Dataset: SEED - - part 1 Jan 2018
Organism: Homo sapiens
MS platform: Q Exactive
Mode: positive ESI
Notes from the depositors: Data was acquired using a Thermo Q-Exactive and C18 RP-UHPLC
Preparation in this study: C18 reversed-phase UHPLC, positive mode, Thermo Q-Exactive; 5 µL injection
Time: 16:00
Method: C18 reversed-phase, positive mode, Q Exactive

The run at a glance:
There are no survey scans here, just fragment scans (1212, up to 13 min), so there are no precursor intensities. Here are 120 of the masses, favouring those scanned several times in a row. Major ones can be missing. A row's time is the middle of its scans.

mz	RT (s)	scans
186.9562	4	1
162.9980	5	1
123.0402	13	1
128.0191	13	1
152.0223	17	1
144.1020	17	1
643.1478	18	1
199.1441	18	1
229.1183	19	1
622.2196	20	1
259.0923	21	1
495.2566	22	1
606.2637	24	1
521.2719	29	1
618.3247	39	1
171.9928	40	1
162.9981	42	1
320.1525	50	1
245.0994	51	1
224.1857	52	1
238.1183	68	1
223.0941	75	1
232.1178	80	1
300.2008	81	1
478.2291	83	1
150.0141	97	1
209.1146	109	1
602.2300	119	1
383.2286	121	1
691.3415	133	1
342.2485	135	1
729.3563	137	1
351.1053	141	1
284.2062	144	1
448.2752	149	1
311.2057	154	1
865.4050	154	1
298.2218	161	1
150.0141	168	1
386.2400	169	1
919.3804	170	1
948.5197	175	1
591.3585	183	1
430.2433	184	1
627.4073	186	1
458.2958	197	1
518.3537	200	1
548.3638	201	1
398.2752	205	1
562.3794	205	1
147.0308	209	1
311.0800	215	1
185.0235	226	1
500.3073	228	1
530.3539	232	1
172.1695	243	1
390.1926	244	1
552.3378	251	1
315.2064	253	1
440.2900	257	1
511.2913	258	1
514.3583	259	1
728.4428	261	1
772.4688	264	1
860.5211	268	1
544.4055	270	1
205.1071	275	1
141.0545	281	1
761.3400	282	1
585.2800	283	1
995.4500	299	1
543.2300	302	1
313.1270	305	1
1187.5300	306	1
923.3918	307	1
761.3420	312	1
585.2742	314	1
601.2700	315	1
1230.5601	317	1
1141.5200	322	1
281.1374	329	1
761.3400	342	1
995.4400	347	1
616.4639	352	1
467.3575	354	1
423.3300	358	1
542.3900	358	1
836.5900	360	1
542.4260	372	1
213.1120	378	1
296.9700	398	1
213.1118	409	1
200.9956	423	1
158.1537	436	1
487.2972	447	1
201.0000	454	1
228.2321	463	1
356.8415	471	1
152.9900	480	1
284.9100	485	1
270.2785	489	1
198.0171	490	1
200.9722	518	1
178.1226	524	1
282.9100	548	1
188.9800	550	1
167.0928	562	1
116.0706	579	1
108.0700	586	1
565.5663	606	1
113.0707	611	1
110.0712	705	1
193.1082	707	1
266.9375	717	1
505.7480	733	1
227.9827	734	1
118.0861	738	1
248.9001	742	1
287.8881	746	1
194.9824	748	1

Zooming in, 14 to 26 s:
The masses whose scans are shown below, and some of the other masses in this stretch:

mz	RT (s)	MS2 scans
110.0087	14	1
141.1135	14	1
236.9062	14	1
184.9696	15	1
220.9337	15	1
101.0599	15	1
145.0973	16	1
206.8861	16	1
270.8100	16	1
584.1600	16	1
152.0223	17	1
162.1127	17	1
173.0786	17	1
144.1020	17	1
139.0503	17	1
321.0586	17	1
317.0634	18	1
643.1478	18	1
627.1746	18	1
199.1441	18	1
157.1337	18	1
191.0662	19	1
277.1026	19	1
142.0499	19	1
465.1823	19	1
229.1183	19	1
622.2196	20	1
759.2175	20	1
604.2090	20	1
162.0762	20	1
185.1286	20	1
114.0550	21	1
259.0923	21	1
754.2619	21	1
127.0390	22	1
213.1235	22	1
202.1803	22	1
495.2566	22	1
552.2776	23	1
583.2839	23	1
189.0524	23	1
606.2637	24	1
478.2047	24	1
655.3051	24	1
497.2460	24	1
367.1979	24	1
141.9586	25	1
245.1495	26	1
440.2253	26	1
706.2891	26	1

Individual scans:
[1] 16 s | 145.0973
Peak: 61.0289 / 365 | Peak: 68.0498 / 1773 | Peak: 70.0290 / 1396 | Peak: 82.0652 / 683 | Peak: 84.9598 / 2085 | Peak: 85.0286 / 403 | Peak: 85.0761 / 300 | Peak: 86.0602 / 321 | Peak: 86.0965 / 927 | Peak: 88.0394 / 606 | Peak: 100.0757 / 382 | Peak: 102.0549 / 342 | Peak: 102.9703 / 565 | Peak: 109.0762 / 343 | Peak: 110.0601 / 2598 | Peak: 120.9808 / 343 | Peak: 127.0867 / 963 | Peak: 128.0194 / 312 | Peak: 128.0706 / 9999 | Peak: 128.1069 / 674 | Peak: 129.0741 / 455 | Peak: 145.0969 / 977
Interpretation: The ion is C6H13N2O2+. Confidence 1.00.
Assigned peaks:
  68.0498 C4H6N+
  70.0290 C3H4NO+
  82.0652 C5H8N+
  85.0286 C4H5O2+
  86.0965 C5H12N+
  88.0394 C3H6NO2+
  110.0601 C6H8NO+
  127.0867 C6H11N2O+
  128.0706 C6H10NO2+
  145.0969 precursor

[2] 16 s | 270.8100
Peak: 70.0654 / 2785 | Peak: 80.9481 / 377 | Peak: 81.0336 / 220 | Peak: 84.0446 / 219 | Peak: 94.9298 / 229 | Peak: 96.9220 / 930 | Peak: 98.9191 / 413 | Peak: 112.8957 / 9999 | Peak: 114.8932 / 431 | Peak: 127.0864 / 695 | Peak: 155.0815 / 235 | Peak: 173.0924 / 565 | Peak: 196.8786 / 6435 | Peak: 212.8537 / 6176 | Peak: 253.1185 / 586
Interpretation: Small ions: 70.0654 C4H8N+. Commonly read as 70.0654 (proline immonium), though other structures fit.

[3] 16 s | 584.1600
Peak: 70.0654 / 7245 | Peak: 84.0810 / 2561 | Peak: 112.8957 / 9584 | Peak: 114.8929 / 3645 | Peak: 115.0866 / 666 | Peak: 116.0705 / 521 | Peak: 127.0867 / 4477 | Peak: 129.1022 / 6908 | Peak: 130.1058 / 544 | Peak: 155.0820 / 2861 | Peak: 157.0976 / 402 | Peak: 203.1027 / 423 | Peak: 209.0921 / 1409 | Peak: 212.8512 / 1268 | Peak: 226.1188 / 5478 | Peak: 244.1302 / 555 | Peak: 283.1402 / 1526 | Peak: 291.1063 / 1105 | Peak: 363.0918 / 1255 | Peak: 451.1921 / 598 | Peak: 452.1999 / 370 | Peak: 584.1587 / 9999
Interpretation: Small ions: 155.0820 C7H11N2O2+, 129.1022 C6H13N2O+, 127.0867 C6H11N2O+, 116.0705 C5H10NO2+, 115.0866 C5H11N2O+, 84.0810 C5H10N+, 70.0654 C4H8N+. Commonly read as 84.0810 (lysine or pipecolate immonium), 70.0654 (proline immonium), though other structures fit.

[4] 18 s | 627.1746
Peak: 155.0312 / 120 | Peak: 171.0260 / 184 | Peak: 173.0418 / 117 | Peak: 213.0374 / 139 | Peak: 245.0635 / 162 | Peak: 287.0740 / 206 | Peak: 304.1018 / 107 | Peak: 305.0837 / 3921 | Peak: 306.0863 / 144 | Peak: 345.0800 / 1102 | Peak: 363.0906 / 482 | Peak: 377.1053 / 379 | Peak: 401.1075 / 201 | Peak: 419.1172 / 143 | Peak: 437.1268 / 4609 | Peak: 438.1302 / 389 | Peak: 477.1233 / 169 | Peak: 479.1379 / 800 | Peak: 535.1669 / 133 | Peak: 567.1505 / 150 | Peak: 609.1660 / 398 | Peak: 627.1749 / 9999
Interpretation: Likely formula C22H36O19 ([M+Na]+, ion C22H36NaO19+). Confidence 0.99.
Assigned peaks:
  287.0740 C10H16NaO8+
  305.0837 C10H18NaO9+
  345.0800 C12H18NaO10+
  363.0906 C12H20NaO11+
  377.1053 C13H22NaO11+
  437.1268 C15H26NaO13+
  609.1660 C22H34NaO18+
  627.1749 precursor

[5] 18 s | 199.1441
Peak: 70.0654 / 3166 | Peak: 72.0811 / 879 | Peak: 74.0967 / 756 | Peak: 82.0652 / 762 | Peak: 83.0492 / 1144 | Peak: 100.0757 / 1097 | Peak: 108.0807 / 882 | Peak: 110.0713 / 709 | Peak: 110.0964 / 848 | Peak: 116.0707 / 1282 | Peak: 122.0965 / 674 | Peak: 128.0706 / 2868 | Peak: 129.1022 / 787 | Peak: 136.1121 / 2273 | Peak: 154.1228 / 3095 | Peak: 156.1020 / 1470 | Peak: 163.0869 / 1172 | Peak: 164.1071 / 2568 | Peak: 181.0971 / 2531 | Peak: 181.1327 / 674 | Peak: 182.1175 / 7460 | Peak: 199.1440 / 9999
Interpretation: The ion is C10H19N2O2+. Confidence 0.95.
Assigned peaks:
  70.0654 C4H8N+
  72.0811 C4H10N+
  74.0967 C4H12N+
  82.0652 C5H8N+
  83.0492 C5H7O+
  100.0757 C5H10NO+
  108.0807 C7H10N+
  110.0964 C7H12N+
  116.0707 C5H10NO2+
  122.0965 C8H12N+
  128.0706 C6H10NO2+
  129.1022 C6H13N2O+
  136.1121 C9H14N+
  154.1228 C9H16NO+
  156.1020 C8H14NO2+
  164.1071 C10H14NO+
  181.1327 C10H17N2O+
  182.1175 C10H16NO2+
  199.1440 precursor

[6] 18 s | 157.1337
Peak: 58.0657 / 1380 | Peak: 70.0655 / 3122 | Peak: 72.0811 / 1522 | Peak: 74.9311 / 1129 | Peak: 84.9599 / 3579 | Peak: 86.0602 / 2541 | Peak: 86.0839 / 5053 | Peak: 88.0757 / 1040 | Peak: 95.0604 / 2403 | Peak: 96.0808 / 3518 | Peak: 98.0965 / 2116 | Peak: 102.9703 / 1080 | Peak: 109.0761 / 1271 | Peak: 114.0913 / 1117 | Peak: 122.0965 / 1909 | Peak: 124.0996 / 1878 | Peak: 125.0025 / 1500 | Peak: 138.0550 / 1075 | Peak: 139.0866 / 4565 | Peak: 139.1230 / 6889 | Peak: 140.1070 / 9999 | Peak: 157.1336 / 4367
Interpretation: Likely formula C8H16N2O ([M+H]+, ion C8H17N2O+). Confidence 0.76.
Assigned peaks:
  58.0657 C3H8N+
  70.0655 C4H8N+
  72.0811 C4H10N+
  86.0602 C4H8NO+
  88.0757 C4H10NO+
  95.0604 C5H7N2+
  96.0808 C6H10N+
  98.0965 C6H12N+
  109.0761 C6H9N2+
  114.0913 C6H12NO+
  122.0965 C8H12N+
  139.1230 C8H15N2+
  140.1070 C8H14NO+
  157.1336 precursor

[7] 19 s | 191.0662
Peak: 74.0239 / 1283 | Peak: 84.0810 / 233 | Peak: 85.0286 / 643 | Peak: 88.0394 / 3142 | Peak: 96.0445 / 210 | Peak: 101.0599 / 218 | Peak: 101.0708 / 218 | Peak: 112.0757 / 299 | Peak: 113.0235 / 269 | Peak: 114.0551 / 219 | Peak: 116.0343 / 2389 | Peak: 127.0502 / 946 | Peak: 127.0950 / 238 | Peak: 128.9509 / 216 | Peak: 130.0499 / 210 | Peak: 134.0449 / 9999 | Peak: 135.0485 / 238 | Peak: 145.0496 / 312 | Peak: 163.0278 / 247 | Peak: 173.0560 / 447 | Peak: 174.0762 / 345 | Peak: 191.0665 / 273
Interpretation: [M+H]+ of C6H10N2O5; probably Glycyl-dl-aspartic acid, NCC(=O)NC(CC(=O)O)C(=O)O or a near isomer. Confidence 0.70. Class: Carboxylic acids and derivatives.
Assigned peaks:
  74.0239 C2H4NO2+
  85.0286 C4H5O2+
  88.0394 C3H6NO2+
  116.0343 C4H6NO3+
  127.0502 C5H7N2O2+
  134.0449 C4H8NO4+
  173.0560 C6H9N2O4+
  191.0665 precursor

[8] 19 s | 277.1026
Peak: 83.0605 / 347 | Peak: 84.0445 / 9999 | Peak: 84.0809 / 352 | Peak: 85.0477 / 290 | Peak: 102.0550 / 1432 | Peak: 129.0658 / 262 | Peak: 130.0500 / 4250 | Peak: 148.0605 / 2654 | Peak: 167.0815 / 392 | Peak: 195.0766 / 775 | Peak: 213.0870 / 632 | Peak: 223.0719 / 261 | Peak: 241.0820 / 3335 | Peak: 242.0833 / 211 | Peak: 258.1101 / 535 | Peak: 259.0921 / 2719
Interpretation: Likely formula C10H16N2O7 ([M+H]+, ion C10H17N2O7+). Confidence 0.93.
Assigned peaks:
  84.0445 C4H6NO+
  102.0550 C4H8NO2+
  130.0500 C5H8NO3+
  148.0605 C5H10NO4+
  195.0766 C9H11N2O3+
  213.0870 C9H13N2O4+
  241.0820 C10H13N2O5+
  259.0921 C10H15N2O6+
Possible structures for C10H16N2O7 [M+H]+ (probability):
  Glu-glu, NC(CCC(=O)O)C(=O)NC(CCC(=O)O)C(=O)O 0.19
  .gamma.-Glutamyl-L-glutamic Acid, NC(CCC(=O)NC(CCC(=O)O)C(=O)O)C(=O)O 0.04
  something else 0.77

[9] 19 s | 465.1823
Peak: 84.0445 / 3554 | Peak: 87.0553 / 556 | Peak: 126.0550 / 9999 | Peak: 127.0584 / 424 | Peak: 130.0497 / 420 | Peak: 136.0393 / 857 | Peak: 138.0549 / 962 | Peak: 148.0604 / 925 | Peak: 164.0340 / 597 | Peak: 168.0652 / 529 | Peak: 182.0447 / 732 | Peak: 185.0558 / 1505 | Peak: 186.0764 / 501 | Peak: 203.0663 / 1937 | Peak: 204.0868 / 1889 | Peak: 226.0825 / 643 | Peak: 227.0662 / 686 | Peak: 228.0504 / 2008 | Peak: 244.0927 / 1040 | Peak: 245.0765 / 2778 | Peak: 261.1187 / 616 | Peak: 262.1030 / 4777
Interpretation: Precursor loses C8H13NO5 to 262.1030. Small ions: 138.0549 C7H8NO2+, 126.0550 C6H8NO2+, 87.0553 C3H7N2O+, 84.0445 C4H6NO+. Commonly read as 84.0445 (glutamate or glutamine fragment), though other structures fit.

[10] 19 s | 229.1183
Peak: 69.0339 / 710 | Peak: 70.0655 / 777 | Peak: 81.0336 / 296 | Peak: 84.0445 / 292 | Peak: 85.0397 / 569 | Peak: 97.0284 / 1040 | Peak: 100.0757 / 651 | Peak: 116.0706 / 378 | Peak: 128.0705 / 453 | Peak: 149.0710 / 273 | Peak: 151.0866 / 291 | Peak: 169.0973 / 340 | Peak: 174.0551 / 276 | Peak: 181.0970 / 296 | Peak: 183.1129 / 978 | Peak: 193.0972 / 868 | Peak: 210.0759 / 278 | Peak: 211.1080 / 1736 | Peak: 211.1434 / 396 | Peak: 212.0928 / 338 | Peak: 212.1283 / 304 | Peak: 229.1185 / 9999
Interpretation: Likely formula C10H16N2O4 ([M+H]+, ion C10H17N2O4+). Confidence 0.80.
Assigned peaks:
  69.0339 C4H5O+
  70.0655 C4H8N+
  81.0336 C5H5O+
  84.0445 C4H6NO+
  85.0397 C3H5N2O+
  97.0284 C5H5O2+
  100.0757 C5H10NO+
  116.0706 C5H10NO2+
  128.0705 C6H10NO2+
  149.0710 C8H9N2O+
  151.0866 C8H11N2O+
  169.0973 C8H13N2O2+
  181.0970 C9H13N2O2+
  183.1129 C9H15N2O2+
  193.0972 C10H13N2O2+
  211.1080 C10H15N2O3+
  229.1185 precursor

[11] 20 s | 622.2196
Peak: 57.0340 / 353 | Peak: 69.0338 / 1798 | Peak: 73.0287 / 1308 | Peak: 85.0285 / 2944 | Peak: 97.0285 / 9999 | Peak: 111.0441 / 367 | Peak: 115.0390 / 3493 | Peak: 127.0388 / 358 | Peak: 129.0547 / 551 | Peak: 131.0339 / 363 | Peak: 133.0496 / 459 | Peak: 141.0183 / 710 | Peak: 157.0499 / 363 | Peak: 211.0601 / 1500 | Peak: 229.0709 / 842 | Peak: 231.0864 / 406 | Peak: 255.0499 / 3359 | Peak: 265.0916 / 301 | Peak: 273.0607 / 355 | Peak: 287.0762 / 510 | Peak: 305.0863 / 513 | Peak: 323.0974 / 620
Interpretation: Appears at about the same time as scan 4, and together they fit one molecule, C22H36O19, as [M+Na]+ there and [M+NH4]+ here. The ion is then C22H40NO19+.
Assigned peaks:
  69.0338 C4H5O+
  73.0287 C3H5O2+
  85.0285 C4H5O2+
  97.0285 C5H5O2+
  115.0390 C5H7O3+
  129.0547 C6H9O3+
  133.0496 C5H9O4+
  141.0183 C6H5O4+
  211.0601 C10H11O5+
  229.0709 C10H13O6+
  231.0864 C10H15O6+
  255.0499 C11H11O7+
  287.0762 C12H15O8+
  305.0863 C12H17O9+
  323.0974 C12H19O10+

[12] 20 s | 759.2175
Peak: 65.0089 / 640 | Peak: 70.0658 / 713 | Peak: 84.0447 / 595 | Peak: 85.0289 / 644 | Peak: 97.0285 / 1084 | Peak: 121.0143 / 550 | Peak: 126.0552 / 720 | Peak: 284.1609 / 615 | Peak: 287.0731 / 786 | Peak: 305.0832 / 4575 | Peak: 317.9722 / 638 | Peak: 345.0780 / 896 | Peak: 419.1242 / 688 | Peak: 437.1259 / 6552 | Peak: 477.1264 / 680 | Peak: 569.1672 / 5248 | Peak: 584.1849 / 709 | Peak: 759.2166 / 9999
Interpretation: Small ions: 126.0552 C6H8NO2+, 97.0285 C5H5O2+, 85.0289 C4H5O2+, 84.0447 C4H6NO+, 70.0658 C4H8N+.

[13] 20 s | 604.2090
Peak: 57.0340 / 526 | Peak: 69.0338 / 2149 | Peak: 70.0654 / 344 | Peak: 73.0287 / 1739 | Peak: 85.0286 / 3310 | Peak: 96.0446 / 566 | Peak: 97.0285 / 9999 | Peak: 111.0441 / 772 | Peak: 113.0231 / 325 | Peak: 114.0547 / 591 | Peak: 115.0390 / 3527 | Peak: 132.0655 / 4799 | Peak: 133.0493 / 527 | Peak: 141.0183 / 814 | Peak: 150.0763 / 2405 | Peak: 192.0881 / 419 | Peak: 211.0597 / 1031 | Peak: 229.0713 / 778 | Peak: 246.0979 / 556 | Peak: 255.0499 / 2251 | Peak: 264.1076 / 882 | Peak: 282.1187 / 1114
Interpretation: Tentative composition C22H38NO18+. Confidence 0.81.
Assigned peaks:
  57.0340 C3H5O+
  69.0338 C4H5O+
  73.0287 C3H5O2+
  85.0286 C4H5O2+
  96.0446 C5H6NO+
  97.0285 C5H5O2+
  111.0441 C6H7O2+
  114.0547 C5H8NO2+
  115.0390 C5H7O3+
  132.0655 C5H10NO3+
  133.0493 C5H9O4+
  141.0183 C6H5O4+
  150.0763 C5H12NO4+
  211.0597 C10H11O5+
  229.0713 C10H13O6+
  246.0979 C10H16NO6+
  255.0499 C11H11O7+
  264.1076 C10H18NO7+
  282.1187 C10H20NO8+

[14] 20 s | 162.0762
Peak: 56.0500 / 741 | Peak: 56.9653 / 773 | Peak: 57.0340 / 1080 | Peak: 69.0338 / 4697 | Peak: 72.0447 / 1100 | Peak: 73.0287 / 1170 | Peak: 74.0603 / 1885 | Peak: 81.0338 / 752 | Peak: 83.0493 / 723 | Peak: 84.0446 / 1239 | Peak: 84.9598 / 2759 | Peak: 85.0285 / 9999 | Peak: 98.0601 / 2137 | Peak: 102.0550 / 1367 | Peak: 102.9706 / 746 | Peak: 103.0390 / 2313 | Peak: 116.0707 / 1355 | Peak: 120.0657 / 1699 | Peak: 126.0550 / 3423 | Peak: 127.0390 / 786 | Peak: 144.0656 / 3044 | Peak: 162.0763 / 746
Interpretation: The ion is C6H12NO4+. Confidence 1.00.
Assigned peaks:
  56.0500 C3H6N+
  57.0340 C3H5O+
  69.0338 C4H5O+
  72.0447 C3H6NO+
  73.0287 C3H5O2+
  74.0603 C3H8NO+
  81.0338 C5H5O+
  83.0493 C5H7O+
  84.0446 C4H6NO+
  85.0285 C4H5O2+
  98.0601 C5H8NO+
  102.0550 C4H8NO2+
  103.0390 C4H7O3+
  116.0707 C5H10NO2+
  120.0657 C4H10NO3+
  126.0550 C6H8NO2+
  127.0390 C6H7O3+
  144.0656 C6H10NO3+
  162.0763 precursor

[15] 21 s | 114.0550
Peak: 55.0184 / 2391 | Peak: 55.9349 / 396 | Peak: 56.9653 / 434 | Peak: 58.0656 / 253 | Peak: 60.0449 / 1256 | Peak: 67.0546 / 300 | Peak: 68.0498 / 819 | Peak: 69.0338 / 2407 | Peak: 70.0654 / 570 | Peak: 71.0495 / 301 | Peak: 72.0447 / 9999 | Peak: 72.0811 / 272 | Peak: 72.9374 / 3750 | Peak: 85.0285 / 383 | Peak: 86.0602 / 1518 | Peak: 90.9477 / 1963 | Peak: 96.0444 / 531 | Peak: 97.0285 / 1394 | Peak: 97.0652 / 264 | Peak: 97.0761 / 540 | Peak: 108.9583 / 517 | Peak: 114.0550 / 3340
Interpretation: The ion is C5H8NO2+. Confidence 1.00.
Assigned peaks:
  55.0184 C3H3O+
  60.0449 C2H6NO+
  68.0498 C4H6N+
  69.0338 C4H5O+
  70.0654 C4H8N+
  72.0447 C3H6NO+
  86.0602 C4H8NO+
  96.0444 C5H6NO+
  97.0285 C5H5O2+
  114.0550 precursor
Possible structures (probability):
  N-formyl-N-methylprop-2-enamide, C=CC(=O)N(C)C=O as [M+H]+ 0.06
  N-Acetyl-beta-alanine, CC(=O)NCCC(=O)O as [M+H-H2O]+ 0.05
  N-ethenyl-N-formylacetamide, C=CN(C=O)C(C)=O as [M+H]+ 0.03
  Glutarimide, O=C1CCCC(=O)N1 as [M+H]+ 0.03
  something else 0.83

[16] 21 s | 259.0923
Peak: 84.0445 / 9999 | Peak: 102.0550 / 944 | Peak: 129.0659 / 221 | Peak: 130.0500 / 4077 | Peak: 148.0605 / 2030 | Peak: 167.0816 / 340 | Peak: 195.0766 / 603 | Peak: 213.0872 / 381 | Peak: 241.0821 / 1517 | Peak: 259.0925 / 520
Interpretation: Elutes with scan 8, and the two masses fit one molecule, C10H16N2O7, as [M+H]+ there and [M+H-H2O]+ here. The ion is then C10H15N2O6+.
Assigned peaks:
  84.0445 C4H6NO+
  102.0550 C4H8NO2+
  130.0500 C5H8NO3+
  148.0605 C5H10NO4+
  195.0766 C9H11N2O3+
  241.0821 C10H13N2O5+
  259.0925 precursor

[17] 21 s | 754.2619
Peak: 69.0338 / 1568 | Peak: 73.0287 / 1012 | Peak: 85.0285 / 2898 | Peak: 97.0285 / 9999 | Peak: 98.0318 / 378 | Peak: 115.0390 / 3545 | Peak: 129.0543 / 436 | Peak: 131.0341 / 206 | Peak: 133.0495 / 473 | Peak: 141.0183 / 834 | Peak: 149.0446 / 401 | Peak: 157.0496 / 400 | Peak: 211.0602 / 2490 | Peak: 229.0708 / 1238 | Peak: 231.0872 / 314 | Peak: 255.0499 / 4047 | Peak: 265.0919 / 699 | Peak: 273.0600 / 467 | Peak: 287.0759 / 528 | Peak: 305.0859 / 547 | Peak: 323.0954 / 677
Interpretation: [M+NH4]+ of C27H44O23; a weak lead is COC1C(C(=O)O)OC(OC2C(OC3COC(OC4COC(O)C(O)C4O)C(O)C3O)OCC(OC3OCC(O)C(O)C3O)C2O)C(O)C1O or something close to it. Confidence 0.52. Class: Organooxygen compounds.
Assigned peaks:
  69.0338 C4H5O+
  73.0287 C3H5O2+
  85.0285 C4H5O2+
  97.0285 C5H5O2+
  115.0390 C5H7O3+
  129.0543 C6H9O3+
  133.0495 C5H9O4+
  141.0183 C6H5O4+
  149.0446 C5H9O5+
  157.0496 C7H9O4+
  211.0602 C10H11O5+
  229.0708 C10H13O6+
  255.0499 C11H11O7+
  265.0919 C10H17O8+
  273.0600 C11H13O8+
  287.0759 C12H15O8+
  305.0859 C12H17O9+
Possible structures for C27H44O23 [M+NH4]+ (probability):
  COC1C(C(=O)O)OC(OC2C(OC3COC(OC4COC(O)C(O)C4O)C(O)C3O)OCC(OC3OCC(O)C(O)C3O)C2O)C(O)C1O 0.17
  COC1C(C(=O)O)OC(O)C(OC2OCC(OC3OCC(OC4OCC(OC5OCC(O)C(O)C5O)C(O)C4O)C(O)C3O)C(O)C2O)C1O 0.03
  COC1C(C(=O)O)OC(OC2C(OC3COC(OC4COC(OC5COC(O)C(O)C5O)C(O)C4O)C(O)C3O)OCC(O)C2O)C(O)C1O 0.03
  something else 0.77

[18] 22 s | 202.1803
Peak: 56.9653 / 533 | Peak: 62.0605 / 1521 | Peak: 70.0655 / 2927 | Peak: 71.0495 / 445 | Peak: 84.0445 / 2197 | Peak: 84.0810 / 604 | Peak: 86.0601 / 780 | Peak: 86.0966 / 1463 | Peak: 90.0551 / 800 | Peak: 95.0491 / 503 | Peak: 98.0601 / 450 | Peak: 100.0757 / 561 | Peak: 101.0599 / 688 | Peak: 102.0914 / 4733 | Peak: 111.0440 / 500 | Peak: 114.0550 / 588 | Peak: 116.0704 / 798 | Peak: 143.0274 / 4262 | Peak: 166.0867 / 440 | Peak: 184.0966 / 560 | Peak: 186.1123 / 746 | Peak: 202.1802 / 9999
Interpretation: Likely formula C11H23NO2 ([M+H]+, ion C11H24NO2+). Confidence 0.73.
Assigned peaks:
  62.0605 C2H8NO+
  70.0655 C4H8N+
  71.0495 C4H7O+
  84.0445 C4H6NO+
  84.0810 C5H10N+
  86.0601 C4H8NO+
  86.0966 C5H12N+
  90.0551 C3H8NO2+
  95.0491 C6H7O+
  98.0601 C5H8NO+
  100.0757 C5H10NO+
  101.0599 C5H9O2+
  102.0914 C5H12NO+
  116.0704 C5H10NO2+
  202.1802 precursor

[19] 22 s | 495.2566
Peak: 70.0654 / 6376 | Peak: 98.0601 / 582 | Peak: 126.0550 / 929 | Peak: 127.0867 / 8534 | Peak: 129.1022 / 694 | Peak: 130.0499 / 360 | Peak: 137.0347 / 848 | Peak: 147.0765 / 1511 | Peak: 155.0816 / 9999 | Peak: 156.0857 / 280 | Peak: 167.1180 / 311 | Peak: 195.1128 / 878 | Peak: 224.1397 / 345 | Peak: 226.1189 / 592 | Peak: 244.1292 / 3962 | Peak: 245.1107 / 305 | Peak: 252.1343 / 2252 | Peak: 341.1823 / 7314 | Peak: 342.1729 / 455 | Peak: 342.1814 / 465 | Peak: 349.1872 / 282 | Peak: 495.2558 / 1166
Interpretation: Likely formula C22H34N6O7 ([M+H]+, ion C22H35N6O7+). Confidence 0.99.
Assigned peaks:
  70.0654 C4H8N+
  98.0601 C5H8NO+
  126.0550 C6H8NO2+
  127.0867 C6H11N2O+
  129.1022 C6H13N2O+
  137.0347 C6H5N2O2+
  147.0765 C5H11N2O3+
  155.0816 C7H11N2O2+
  195.1128 C10H15N2O2+
  226.1189 C10H16N3O3+
  244.1292 C10H18N3O4+
  252.1343 C12H18N3O3+
  341.1823 C15H25N4O5+
  342.1814 C19H24N3O3+
  495.2558 precursor
Possible structures for C22H34N6O7 [M+H]+ (probability):
  NCC(=O)N1CCCC1C(=O)N1CCCC1C(=O)N1CCCC1C(=O)NC(CCC(N)=O)C(=O)O (in silico) 0.23
  something else 0.77

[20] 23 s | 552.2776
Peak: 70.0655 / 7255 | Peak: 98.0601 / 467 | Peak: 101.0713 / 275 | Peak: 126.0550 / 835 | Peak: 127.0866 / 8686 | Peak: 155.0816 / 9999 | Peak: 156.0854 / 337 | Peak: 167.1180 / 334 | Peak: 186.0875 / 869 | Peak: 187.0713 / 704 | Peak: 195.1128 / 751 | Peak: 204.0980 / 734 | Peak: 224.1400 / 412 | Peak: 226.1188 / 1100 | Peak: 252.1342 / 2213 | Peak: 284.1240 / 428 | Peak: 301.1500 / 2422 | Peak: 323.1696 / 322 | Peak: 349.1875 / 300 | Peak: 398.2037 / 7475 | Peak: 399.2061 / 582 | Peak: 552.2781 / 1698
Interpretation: Likely formula C24H37N7O8 ([M+H]+, ion C24H38N7O8+). Confidence 0.97. Class: Polypeptides.
Assigned peaks:
  70.0655 C4H8N+
  98.0601 C5H8NO+
  126.0550 C6H8NO2+
  127.0866 C6H11N2O+
  155.0816 C7H11N2O2+
  186.0875 C7H12N3O3+
  187.0713 C7H11N2O4+
  195.1128 C10H15N2O2+
  204.0980 C7H14N3O4+
  224.1400 C11H18N3O2+
  226.1188 C10H16N3O3+
  252.1342 C12H18N3O3+
  284.1240 C12H18N3O5+
  301.1500 C12H21N4O5+
  398.2037 C17H28N5O6+
  552.2781 precursor
Possible structures for C24H37N7O8 [M+H]+ (probability):
  NCC(=O)N1CCCC1C(=O)N1CCCC1C(=O)N1CCCC1C(=O)NC(CCC(N)=O)C(=O)NCC(=O)O (in silico) 0.22
  something else 0.78

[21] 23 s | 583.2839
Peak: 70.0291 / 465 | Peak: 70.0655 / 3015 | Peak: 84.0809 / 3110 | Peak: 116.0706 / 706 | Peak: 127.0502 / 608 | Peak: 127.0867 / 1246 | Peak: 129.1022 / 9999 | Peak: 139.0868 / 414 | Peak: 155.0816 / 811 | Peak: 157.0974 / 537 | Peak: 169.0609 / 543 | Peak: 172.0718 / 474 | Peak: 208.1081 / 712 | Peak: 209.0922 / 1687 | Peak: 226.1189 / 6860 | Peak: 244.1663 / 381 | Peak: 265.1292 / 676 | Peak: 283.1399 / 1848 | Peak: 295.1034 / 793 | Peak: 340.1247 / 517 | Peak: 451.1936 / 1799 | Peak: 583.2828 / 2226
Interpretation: Likely formula C24H38N8O9 ([M+H]+, ion C24H39N8O9+). Confidence 0.84. Class: Polypeptides. A better scan would help confirm this.
Assigned peaks:
  70.0291 C3H4NO+
  70.0655 C4H8N+
  84.0809 C5H10N+
  116.0706 C5H10NO2+
  127.0502 C5H7N2O2+
  127.0867 C6H11N2O+
  129.1022 C6H13N2O+
  139.0868 C7H11N2O+
  155.0816 C7H11N2O2+
  157.0974 C7H13N2O2+
  169.0609 C7H9N2O3+
  172.0718 C6H10N3O3+
  208.1081 C10H14N3O2+
  209.0922 C10H13N2O3+
  226.1189 C10H16N3O3+
  340.1247 C13H18N5O6+
  451.1936 C19H27N6O7+
  583.2828 precursor
Possible structures for C24H38N8O9 [M+H]+ (probability):
  NCC(=O)N1CCCC1C(=O)N1CCCC1C(=O)NC(CCC(N)=O)C(=O)NC(CCC(N)=O)C(=O)NCC(=O)O (in silico) 0.14
  something else 0.86

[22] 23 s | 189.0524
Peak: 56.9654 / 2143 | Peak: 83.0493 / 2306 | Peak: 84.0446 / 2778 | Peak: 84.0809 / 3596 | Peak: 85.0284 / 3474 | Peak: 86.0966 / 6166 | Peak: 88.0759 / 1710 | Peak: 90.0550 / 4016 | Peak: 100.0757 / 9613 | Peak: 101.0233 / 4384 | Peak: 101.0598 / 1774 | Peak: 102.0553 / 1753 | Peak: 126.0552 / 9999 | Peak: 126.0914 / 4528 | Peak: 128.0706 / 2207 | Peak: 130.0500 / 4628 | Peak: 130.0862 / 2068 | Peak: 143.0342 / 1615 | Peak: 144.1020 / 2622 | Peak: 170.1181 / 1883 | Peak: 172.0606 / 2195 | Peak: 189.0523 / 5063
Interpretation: Small ions: 143.0342 C6H7O4+, 130.0500 C5H8NO3+, 126.0552 C6H8NO2+, 102.0553 C4H8NO2+, 101.0598 C5H9O2+, 101.0233 C4H5O3+, 100.0757 C5H10NO+, 90.0550 C3H8NO2+, 85.0284 C4H5O2+, 84.0809 C5H10N+, 84.0446 C4H6NO+, 83.0493 C5H7O+. Commonly read as 84.0809 (lysine or pipecolate immonium), 84.0446 (glutamate or glutamine fragment), though other structures fit.

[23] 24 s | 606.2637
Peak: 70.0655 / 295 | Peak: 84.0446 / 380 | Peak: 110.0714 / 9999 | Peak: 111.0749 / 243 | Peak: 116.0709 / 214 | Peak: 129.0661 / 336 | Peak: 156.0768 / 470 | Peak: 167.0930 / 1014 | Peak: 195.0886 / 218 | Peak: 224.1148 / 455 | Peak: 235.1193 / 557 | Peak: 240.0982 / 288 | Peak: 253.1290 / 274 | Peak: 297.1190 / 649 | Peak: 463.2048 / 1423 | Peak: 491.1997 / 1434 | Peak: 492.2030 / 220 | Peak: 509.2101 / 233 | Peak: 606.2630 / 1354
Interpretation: Likely formula C25H35N9O9 ([M+H]+, ion C25H36N9O9+). Confidence 0.96. Class: Polypeptides.
Assigned peaks:
  110.0714 C5H8N3+
  156.0768 C6H10N3O2+
  167.0930 C7H11N4O+
  224.1148 C9H14N5O2+
  235.1193 C11H15N4O2+
  463.2048 C19H27N8O6+
  491.1997 C20H27N8O7+
  606.2630 precursor
Possible structures for C25H35N9O9 [M+H]+ (probability):
  NC(=O)CCC(NC(=O)C1CCC(=O)N1)C(=O)NCC(=O)NCC(=O)NC(Cc1cnc[nH]1)C(=O)N1CCCC1C(=O)O (in silico) 0.17
  something else 0.83

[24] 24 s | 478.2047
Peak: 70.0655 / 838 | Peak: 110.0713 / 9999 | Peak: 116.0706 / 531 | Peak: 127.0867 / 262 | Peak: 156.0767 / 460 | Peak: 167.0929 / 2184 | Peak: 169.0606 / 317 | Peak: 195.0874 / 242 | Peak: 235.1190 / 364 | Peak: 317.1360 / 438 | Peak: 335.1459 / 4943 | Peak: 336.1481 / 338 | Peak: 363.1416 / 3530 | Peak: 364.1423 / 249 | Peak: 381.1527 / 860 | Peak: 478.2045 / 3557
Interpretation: Likely formula C20H27N7O7 ([M+H]+, ion C20H28N7O7+). Confidence 0.99.
Assigned peaks:
  70.0655 C4H8N+
  110.0713 C5H8N3+
  116.0706 C5H10NO2+
  156.0767 C6H10N3O2+
  167.0929 C7H11N4O+
  317.1360 C14H17N6O3+
  335.1459 C14H19N6O4+
  363.1416 C15H19N6O5+
  381.1527 C15H21N6O6+
  478.2045 precursor
Possible structures for C20H27N7O7 [M+H]+ (probability):
  O=C(CNC(=O)C1CCC(=O)N1)NCC(=O)NC(Cc1cnc[nH]1)C(=O)N1CCCC1C(=O)O (in silico) 0.18
  something else 0.82

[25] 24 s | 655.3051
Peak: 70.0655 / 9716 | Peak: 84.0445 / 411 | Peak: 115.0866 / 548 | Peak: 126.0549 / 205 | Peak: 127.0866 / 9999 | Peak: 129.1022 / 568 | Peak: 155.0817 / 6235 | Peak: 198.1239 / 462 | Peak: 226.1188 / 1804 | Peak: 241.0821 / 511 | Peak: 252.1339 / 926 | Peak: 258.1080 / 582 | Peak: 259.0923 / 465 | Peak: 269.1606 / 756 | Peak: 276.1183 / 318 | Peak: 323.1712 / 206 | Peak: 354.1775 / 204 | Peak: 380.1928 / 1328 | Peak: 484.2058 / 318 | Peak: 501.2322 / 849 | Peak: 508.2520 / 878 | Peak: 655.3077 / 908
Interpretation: Small ions: 155.0817 C7H11N2O2+, 129.1022 C6H13N2O+, 127.0866 C6H11N2O+, 115.0866 C5H11N2O+, 70.0655 C4H8N+. Commonly read as 70.0655 (proline immonium), though other structures fit.

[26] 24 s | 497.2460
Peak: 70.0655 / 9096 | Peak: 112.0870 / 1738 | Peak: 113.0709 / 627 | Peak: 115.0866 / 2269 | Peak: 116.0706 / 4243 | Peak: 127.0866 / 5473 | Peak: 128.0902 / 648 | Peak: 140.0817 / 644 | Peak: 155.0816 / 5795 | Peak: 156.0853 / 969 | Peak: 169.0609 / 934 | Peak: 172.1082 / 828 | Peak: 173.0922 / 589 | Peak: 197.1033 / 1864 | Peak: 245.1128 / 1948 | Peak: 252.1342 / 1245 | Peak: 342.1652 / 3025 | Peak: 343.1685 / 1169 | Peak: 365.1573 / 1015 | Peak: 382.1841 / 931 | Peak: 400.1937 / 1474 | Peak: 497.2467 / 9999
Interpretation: Small ions: 173.0922 C7H13N2O3+, 172.1082 C7H14N3O2+, 169.0609 C7H9N2O3+, 155.0816 C7H11N2O2+, 140.0817 C6H10N3O+, 127.0866 C6H11N2O+, 116.0706 C5H10NO2+, 115.0866 C5H11N2O+, 113.0709 C5H9N2O+, 112.0870 C5H10N3+, 70.0655 C4H8N+. Commonly read as 70.0655 (proline immonium), though other structures fit.

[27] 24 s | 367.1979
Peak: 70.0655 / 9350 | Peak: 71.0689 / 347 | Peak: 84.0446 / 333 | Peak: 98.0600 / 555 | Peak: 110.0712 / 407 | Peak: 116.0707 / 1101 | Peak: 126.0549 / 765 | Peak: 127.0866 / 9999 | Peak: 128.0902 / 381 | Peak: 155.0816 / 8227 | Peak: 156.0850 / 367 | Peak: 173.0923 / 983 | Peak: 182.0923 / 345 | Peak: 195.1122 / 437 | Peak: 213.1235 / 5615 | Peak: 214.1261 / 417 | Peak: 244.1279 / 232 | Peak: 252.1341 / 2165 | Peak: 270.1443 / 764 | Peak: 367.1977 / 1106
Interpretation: [M+H]+ of C17H26N4O5; a weak lead is NCC(=O)N1CCCC1C(=O)N1CCCC1C(=O)N1CCCC1C(=O)O or something close to it. Confidence 0.65.
Assigned peaks:
  70.0655 C4H8N+
  98.0600 C5H8NO+
  110.0712 C5H8N3+
  116.0707 C5H10NO2+
  126.0549 C6H8NO2+
  127.0866 C6H11N2O+
  155.0816 C7H11N2O2+
  173.0923 C7H13N2O3+
  195.1122 C10H15N2O2+
  213.1235 C10H17N2O3+
  252.1341 C12H18N3O3+
  270.1443 C12H20N3O4+
  367.1977 precursor

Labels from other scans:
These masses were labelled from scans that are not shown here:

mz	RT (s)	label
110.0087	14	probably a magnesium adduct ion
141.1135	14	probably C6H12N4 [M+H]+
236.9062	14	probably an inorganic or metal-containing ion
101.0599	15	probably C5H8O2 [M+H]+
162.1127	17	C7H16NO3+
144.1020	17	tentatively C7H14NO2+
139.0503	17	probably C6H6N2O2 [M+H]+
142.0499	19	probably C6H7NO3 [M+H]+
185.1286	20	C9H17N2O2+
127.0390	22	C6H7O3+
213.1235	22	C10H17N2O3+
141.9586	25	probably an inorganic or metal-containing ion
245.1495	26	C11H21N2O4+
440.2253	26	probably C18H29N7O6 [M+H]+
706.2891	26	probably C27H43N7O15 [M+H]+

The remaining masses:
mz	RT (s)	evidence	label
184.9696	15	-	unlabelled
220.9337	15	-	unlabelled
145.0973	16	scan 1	C6H13N2O2+
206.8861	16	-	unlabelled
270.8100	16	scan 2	unlabelled
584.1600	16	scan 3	unlabelled
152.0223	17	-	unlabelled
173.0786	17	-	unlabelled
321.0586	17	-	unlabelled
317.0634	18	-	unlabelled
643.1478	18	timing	probably [M+K]+ of the molecule that gives 622.2196 (C22H36O19)
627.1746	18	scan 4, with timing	probably [M+Na]+ of the molecule that gives 622.2196 (C22H36O19)
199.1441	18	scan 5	C10H19N2O2+
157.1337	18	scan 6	probably C8H16N2O [M+H]+
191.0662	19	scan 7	likely Glycyl-dl-aspartic acid or an isomer, C6H10N2O5 [M+H]+
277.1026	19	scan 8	probably C10H16N2O7 [M+H]+
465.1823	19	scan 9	unlabelled
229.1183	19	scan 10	probably C10H16N2O4 [M+H]+
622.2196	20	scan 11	probably C22H36O19 [M+NH4]+
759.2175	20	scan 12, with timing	probably [M+Na]+ of the molecule that gives 754.2619 (C27H44O23)
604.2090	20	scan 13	tentatively C22H38NO18+
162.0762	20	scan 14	C6H12NO4+
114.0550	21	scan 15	C5H8NO2+
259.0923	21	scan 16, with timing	probably [M+H-H2O]+ of the molecule that gives 277.1026 (C10H16N2O7)
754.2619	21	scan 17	tentatively COC1C(C(=O)O)OC(OC2C(OC3COC(OC4COC(O)C(O)C4O)C(O)C3O)OCC(OC3OCC(O)C(O)C3O)C2O)C(O)C1O or an isomer, C27H44O23 [M+NH4]+
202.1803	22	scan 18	probably C11H23NO2 [M+H]+
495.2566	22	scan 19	probably C22H34N6O7 [M+H]+
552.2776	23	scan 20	probably C24H37N7O8 [M+H]+
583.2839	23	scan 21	probably C24H38N8O9 [M+H]+
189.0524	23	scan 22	unlabelled
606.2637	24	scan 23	probably C25H35N9O9 [M+H]+
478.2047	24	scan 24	probably C20H27N7O7 [M+H]+
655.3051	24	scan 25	unlabelled
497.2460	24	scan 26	unlabelled
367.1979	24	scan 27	tentatively NCC(=O)N1CCCC1C(=O)N1CCCC1C(=O)N1CCCC1C(=O)O or an isomer, C17H26N4O5 [M+H]+

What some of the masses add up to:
- At 19 s, 2 masses probably come from one molecule, C10H16N2O7: 277.1026 [M+H]+ and 259.0923 [M+H-H2O]+.
- At 20 s, 3 masses probably come from one molecule, C22H36O19: 622.2196 [M+NH4]+, 627.1746 [M+Na]+ and 643.1478 [M+K]+.
- At 21 s, 2 masses probably come from one molecule, tentatively COC1C(C(=O)O)OC(OC2C(OC3COC(OC4COC(O)C(O)C4O)C(O)C3O)OCC(OC3OCC(O)C(O)C3O)C2O)C(O)C1O or an isomer (C27H44O23): 754.2619 [M+NH4]+ and 759.2175 [M+Na]+.